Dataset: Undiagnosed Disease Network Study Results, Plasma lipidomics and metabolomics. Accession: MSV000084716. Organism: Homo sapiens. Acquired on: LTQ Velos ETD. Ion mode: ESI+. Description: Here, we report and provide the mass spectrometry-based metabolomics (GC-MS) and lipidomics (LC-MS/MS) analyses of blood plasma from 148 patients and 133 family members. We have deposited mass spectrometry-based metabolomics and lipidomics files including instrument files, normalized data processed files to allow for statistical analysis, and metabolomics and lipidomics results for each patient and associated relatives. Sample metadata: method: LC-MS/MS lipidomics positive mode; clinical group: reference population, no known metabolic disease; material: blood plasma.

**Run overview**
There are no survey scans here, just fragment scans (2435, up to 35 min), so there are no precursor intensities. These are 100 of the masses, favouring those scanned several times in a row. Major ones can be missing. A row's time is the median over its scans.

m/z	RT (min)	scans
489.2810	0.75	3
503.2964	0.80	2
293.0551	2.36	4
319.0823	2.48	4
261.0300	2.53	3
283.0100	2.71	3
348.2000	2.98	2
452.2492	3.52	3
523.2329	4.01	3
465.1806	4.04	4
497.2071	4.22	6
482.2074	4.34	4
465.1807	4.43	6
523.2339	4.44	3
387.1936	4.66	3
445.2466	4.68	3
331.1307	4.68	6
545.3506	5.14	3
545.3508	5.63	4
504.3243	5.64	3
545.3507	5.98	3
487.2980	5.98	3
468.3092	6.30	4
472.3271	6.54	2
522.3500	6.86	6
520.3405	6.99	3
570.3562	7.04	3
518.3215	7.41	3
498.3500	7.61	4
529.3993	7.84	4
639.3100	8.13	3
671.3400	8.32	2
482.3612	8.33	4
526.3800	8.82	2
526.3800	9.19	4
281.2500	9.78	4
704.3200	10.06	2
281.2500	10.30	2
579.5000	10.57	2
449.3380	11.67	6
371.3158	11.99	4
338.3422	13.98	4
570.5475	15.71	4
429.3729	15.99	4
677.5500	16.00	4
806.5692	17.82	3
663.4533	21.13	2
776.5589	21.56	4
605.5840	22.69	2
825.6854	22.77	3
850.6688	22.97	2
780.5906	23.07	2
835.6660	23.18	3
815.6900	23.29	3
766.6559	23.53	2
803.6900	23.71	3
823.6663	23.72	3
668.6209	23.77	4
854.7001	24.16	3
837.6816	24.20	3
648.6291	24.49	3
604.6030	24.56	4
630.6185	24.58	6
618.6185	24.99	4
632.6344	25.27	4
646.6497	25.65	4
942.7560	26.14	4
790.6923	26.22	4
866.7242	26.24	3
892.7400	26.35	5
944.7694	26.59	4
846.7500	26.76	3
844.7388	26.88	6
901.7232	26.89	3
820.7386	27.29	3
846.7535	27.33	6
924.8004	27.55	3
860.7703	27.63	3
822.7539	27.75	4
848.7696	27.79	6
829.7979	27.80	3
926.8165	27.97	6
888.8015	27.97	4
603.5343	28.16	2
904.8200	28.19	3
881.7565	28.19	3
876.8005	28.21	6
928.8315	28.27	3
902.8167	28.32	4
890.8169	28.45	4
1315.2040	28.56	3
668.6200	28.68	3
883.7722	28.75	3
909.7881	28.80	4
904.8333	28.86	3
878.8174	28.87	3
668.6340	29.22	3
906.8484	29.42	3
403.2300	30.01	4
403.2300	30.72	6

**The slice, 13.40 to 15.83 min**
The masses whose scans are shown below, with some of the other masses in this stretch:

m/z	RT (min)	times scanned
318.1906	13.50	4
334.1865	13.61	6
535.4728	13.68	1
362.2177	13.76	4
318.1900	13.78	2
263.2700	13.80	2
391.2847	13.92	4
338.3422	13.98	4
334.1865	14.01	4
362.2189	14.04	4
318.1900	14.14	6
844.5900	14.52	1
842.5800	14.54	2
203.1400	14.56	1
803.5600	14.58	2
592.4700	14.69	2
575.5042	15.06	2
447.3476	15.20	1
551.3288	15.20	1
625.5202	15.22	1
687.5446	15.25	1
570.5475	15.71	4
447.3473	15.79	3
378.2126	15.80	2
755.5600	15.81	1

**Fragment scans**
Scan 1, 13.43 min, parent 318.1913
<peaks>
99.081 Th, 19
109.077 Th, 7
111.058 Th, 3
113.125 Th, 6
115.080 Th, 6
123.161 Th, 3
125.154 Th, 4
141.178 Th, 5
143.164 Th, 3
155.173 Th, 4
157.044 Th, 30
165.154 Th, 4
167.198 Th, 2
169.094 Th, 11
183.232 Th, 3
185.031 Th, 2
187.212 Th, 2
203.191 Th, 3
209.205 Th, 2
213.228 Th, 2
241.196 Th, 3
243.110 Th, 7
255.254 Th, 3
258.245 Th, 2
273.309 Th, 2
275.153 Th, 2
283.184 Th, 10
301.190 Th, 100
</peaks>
Ion formula C15H28NO6+; adduct and structure open. A better scan would help confirm this.
Annotated peaks:
  99.081 C6H11O+

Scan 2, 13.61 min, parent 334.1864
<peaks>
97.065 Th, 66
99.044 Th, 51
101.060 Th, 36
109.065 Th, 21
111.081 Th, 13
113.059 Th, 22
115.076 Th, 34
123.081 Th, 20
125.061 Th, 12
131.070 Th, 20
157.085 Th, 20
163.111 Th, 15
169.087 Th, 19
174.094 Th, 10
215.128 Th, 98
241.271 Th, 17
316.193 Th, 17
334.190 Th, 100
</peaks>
Tentative composition C15H28NO7+. A better scan would help confirm this.
Annotated peaks:
  215.128 C11H19O4+
  169.087 C9H13O3+
  163.111 C11H15O+
  157.085 C8H13O3+
  131.070 C6H11O3+
  123.081 C8H11O+
  115.076 C6H11O2+
  113.059 C6H9O2+
  111.081 C7H11O+
  109.065 C7H9O+
  101.060 C5H9O2+
  99.044 C5H7O2+
  97.065 C6H9O+

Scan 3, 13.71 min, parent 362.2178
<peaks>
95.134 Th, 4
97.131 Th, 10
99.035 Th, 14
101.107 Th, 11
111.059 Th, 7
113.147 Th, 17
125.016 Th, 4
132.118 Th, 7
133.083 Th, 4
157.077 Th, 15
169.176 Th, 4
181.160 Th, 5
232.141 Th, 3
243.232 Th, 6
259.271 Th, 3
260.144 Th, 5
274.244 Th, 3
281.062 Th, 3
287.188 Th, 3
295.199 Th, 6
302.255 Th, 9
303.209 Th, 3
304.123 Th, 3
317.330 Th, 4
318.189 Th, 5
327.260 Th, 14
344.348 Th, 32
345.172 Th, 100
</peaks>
Ion formula C17H32NO7+; adduct and structure open. A better scan would help confirm this.

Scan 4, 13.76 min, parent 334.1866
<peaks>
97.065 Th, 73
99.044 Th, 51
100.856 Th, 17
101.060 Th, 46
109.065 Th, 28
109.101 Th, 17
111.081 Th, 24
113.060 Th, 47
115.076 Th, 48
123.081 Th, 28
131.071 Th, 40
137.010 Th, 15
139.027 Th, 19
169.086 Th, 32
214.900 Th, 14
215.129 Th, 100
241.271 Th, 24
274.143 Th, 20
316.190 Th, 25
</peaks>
Ion C15H28NO7+, likely [M+NH4]+ of C15H24O7; structure open. A better scan would help confirm this.
Annotated peaks:
  215.129 C11H19O4+
  169.086 C9H13O3+
  131.071 C6H11O3+
  123.081 C8H11O+
  115.076 C6H11O2+
  113.060 C6H9O2+
  111.081 C7H11O+
  109.101 C8H13+
  109.065 C7H9O+
  101.060 C5H9O2+
  99.044 C5H7O2+
  97.065 C6H9O+

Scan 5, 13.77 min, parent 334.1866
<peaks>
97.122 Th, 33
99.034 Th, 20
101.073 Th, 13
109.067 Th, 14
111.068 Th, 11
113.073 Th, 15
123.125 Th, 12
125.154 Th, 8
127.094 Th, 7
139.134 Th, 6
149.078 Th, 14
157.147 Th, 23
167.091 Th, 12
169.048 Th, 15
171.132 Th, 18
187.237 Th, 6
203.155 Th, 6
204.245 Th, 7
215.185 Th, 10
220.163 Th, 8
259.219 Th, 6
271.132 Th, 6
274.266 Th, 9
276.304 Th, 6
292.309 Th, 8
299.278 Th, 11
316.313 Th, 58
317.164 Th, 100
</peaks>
Tentative composition C15H28NO7+. A better scan would help confirm this.

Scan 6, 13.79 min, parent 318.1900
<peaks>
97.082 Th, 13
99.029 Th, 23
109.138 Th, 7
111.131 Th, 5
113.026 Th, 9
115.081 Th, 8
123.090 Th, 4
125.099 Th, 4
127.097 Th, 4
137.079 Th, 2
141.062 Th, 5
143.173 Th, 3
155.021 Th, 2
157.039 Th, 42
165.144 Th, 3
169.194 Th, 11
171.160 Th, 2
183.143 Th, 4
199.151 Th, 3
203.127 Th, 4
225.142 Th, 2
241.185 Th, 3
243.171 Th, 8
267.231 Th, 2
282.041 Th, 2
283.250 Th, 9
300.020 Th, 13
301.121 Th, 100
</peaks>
Ion formula C15H28NO6+; adduct and structure open. A better scan would help confirm this. Some main peaks are unassigned, so the spectrum may be mixed.

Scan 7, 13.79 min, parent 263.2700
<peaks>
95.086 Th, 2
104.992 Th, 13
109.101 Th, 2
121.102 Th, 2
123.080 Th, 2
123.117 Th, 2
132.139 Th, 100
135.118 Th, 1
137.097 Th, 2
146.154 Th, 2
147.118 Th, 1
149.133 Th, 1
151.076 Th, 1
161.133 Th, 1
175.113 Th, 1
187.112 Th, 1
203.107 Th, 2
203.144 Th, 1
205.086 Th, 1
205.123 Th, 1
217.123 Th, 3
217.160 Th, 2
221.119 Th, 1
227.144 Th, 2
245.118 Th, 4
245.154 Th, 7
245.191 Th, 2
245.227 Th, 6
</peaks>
Tentative composition C14H35N2O2+.
Annotated peaks:
  132.139 C7H18NO+

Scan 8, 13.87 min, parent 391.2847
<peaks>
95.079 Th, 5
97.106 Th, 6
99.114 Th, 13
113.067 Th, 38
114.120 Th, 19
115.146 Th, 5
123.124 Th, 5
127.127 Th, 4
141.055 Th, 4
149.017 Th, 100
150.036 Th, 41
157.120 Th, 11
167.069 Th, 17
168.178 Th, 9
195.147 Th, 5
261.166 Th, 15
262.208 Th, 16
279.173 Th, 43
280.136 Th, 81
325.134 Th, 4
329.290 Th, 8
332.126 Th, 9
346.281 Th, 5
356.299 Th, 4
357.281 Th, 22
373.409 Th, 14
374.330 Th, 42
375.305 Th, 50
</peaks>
Tentative composition C24H39O4+. A better scan would help confirm this. Some main peaks are unassigned, so the spectrum may be mixed.

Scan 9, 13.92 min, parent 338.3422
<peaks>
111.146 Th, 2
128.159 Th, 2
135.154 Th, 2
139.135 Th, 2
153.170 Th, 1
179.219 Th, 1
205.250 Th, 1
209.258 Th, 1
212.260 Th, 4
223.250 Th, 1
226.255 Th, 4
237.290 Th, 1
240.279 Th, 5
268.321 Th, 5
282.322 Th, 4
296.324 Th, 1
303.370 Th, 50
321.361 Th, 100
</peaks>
Ion formula C22H44NO+; adduct and structure open. A better scan would help confirm this. Some main peaks are unassigned, so the spectrum may be mixed.

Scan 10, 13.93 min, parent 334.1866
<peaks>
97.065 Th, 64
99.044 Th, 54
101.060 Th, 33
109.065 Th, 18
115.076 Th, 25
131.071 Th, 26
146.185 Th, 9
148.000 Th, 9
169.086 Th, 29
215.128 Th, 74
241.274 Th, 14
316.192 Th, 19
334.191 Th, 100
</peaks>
Tentative composition C15H28NO7+. A better scan would help confirm this.
Annotated peaks:
  215.128 C11H19O4+
  169.086 C9H13O3+
  115.076 C6H11O2+
  109.065 C7H9O+
  101.060 C5H9O2+
  99.044 C5H7O2+
  97.065 C6H9O+

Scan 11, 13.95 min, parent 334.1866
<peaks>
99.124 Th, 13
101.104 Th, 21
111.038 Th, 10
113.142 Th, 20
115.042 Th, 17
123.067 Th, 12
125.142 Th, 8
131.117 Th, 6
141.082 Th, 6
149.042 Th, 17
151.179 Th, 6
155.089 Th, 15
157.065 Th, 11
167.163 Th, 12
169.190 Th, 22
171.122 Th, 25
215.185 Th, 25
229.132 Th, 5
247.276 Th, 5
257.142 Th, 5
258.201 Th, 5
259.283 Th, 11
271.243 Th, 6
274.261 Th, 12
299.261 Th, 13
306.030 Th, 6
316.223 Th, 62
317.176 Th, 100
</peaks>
Tentative composition C15H28NO7+. A better scan would help confirm this.

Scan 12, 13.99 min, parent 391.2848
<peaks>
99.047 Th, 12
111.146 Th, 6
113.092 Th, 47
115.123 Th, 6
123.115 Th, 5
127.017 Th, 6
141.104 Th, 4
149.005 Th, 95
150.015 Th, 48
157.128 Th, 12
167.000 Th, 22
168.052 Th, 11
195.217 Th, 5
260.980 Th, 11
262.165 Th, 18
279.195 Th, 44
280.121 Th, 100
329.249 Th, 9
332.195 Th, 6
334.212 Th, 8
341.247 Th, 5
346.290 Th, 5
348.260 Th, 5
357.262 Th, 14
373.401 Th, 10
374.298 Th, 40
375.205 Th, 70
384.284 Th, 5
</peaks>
Tentative composition C24H39O4+. Some main peaks are unassigned, so the spectrum may be mixed.

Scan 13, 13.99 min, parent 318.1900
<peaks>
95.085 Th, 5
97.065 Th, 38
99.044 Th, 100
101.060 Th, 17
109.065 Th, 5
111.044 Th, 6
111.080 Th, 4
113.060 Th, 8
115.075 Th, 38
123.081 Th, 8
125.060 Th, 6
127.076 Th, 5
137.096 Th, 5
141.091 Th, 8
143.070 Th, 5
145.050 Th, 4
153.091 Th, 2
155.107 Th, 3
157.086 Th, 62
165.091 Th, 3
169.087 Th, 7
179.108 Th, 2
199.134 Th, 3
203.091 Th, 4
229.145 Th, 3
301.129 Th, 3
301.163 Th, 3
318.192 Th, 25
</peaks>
Ion C15H28NO6+, likely [M+NH4]+ of C15H24O6; structure open.
Annotated peaks:
  318.192 C15H28NO6+ (precursor)
  203.091 C9H15O5+
  169.087 C9H13O3+
  157.086 C8H13O3+
  143.070 C7H11O3+
  141.091 C8H13O2+
  137.096 C9H13O+
  127.076 C7H11O2+
  125.060 C7H9O2+
  123.081 C8H11O+
  115.075 C6H11O2+
  113.060 C6H9O2+
  111.044 C6H7O2+
  109.065 C7H9O+
  101.060 C5H9O2+
  99.044 C5H7O2+
  97.065 C6H9O+
  95.085 C7H11+
Possible structures for C15H24O6 [M+NH4]+ (probability):
  CC=COC1C(C2COC(C)(C)O2)OC2OC(C)(C)OC21: 11%
  something else: 89%

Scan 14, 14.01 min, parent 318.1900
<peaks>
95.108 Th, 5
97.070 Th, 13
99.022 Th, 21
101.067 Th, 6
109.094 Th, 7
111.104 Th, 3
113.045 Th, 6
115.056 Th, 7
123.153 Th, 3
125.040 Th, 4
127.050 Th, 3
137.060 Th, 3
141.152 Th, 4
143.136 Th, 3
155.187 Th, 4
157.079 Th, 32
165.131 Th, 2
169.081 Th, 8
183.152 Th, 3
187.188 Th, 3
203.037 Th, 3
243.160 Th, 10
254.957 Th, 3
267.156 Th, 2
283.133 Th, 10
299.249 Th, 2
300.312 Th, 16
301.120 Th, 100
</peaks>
Ion formula C15H28NO6+; adduct and structure open. A better scan would help confirm this. Some main peaks are unassigned, so the spectrum may be mixed.

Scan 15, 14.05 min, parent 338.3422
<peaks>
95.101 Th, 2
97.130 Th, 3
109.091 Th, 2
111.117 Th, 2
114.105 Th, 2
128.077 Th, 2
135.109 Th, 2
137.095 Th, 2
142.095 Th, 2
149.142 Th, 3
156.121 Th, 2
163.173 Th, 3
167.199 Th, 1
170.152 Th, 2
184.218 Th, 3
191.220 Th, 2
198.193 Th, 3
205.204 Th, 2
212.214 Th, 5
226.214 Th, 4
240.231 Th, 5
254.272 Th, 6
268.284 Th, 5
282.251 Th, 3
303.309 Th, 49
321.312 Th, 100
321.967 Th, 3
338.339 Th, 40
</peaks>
Ion formula C22H44NO+; adduct and structure open. A better scan would help confirm this.

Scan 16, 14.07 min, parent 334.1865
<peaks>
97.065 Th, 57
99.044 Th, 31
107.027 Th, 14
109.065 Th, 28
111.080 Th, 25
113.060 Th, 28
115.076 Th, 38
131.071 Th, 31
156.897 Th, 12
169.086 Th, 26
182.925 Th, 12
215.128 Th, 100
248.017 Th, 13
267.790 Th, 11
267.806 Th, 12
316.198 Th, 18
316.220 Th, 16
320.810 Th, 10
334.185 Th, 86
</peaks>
Tentative composition C15H28NO7+. A better scan would help confirm this.
Annotated peaks:
  334.185 C15H28NO7+ (precursor)
  215.128 C11H19O4+
  169.086 C9H13O3+
  131.071 C6H11O3+
  115.076 C6H11O2+
  113.060 C6H9O2+
  111.080 C7H11O+
  109.065 C7H9O+
  99.044 C5H7O2+
  97.065 C6H9O+

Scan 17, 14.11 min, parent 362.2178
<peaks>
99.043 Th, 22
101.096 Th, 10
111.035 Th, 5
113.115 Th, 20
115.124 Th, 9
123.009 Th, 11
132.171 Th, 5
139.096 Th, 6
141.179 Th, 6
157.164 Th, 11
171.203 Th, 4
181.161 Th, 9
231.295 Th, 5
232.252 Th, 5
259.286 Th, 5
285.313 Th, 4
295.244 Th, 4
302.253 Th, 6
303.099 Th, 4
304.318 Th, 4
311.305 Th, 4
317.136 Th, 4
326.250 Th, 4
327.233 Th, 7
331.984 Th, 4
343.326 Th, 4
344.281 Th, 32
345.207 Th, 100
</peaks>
Ion formula C17H32NO7+; adduct and structure open. A better scan would help confirm this.

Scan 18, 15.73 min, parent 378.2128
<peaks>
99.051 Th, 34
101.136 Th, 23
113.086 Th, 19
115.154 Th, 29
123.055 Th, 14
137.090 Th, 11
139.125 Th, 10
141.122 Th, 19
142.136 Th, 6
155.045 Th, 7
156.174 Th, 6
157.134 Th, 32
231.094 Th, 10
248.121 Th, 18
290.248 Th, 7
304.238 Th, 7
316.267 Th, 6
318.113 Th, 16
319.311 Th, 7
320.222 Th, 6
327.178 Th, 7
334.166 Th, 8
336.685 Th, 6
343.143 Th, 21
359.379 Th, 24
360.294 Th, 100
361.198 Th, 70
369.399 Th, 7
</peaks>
Low-mass fragments fit 156.174 C10H22N+, 155.045 C6H7N2O3+.

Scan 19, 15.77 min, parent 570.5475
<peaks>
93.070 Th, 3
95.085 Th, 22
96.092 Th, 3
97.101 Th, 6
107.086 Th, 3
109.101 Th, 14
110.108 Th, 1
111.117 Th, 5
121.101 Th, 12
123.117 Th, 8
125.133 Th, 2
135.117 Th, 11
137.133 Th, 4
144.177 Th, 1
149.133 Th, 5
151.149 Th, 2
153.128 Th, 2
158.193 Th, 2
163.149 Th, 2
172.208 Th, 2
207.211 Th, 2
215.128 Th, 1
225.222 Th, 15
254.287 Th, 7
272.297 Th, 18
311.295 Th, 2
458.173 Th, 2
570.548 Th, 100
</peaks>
Low-mass fragments fit 163.149 C12H19+, 151.149 C11H19+, 149.133 C11H17+, 137.133 C10H17+, 135.117 C10H15+, 125.133 C9H17+, 123.117 C9H15+, 121.101 C9H13+, 111.117 C8H15+, 109.101 C8H13+, 107.086 C8H11+, 97.101 C7H13+, 95.085 C7H11+, 93.070 C7H9+.

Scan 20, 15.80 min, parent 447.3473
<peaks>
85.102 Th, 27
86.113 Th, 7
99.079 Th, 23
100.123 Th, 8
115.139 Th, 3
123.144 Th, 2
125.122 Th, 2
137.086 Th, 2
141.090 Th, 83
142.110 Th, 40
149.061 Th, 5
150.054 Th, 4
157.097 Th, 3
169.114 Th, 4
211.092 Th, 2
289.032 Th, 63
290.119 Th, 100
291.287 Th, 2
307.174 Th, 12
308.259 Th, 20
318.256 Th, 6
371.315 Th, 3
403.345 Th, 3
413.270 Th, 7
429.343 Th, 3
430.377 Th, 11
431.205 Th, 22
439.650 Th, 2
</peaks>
Tentative composition C28H47O4+. Some main peaks are unassigned, so the spectrum may be mixed.

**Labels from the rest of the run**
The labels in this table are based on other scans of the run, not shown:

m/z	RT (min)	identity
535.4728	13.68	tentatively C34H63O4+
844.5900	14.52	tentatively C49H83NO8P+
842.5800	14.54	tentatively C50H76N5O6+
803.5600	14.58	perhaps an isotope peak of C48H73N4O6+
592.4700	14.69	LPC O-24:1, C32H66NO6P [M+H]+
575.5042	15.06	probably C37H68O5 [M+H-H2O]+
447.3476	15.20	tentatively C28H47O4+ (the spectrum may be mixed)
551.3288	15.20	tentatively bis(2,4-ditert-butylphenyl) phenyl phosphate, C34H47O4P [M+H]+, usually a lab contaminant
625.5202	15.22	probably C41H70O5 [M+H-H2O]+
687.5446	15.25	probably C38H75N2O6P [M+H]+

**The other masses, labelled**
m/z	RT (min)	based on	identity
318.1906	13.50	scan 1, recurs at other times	probably C15H28NO6+ (perhaps background, or a peak's tail)
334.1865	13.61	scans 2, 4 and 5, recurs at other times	probably C15H24O7 [M+NH4]+ (perhaps background, or a peak's tail)
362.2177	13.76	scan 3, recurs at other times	probably C17H32NO7+ (perhaps background, or a peak's tail)
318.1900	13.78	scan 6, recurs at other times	probably C15H28NO6+ (the spectrum may be mixed) (perhaps background, or a peak's tail)
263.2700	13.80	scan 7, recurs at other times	tentatively C14H35N2O2+ (perhaps background, or a peak's tail)
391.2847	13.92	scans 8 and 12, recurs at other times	tentatively C24H39O4+ (the spectrum may be mixed) (perhaps background, or a peak's tail)
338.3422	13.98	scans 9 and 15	probably C22H44NO+ (the spectrum may be mixed)
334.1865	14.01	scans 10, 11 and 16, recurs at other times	tentatively C15H28NO7+ (perhaps background, or a peak's tail)
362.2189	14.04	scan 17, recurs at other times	probably C17H32NO7+ (perhaps background, or a peak's tail)
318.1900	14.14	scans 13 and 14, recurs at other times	probably C15H24O6 [M+NH4]+ (perhaps background, or a peak's tail)
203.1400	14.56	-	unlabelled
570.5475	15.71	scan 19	unlabelled
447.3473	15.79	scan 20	tentatively C28H47O4+ (the spectrum may be mixed)
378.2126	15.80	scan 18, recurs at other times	unlabelled (perhaps background, or a peak's tail)
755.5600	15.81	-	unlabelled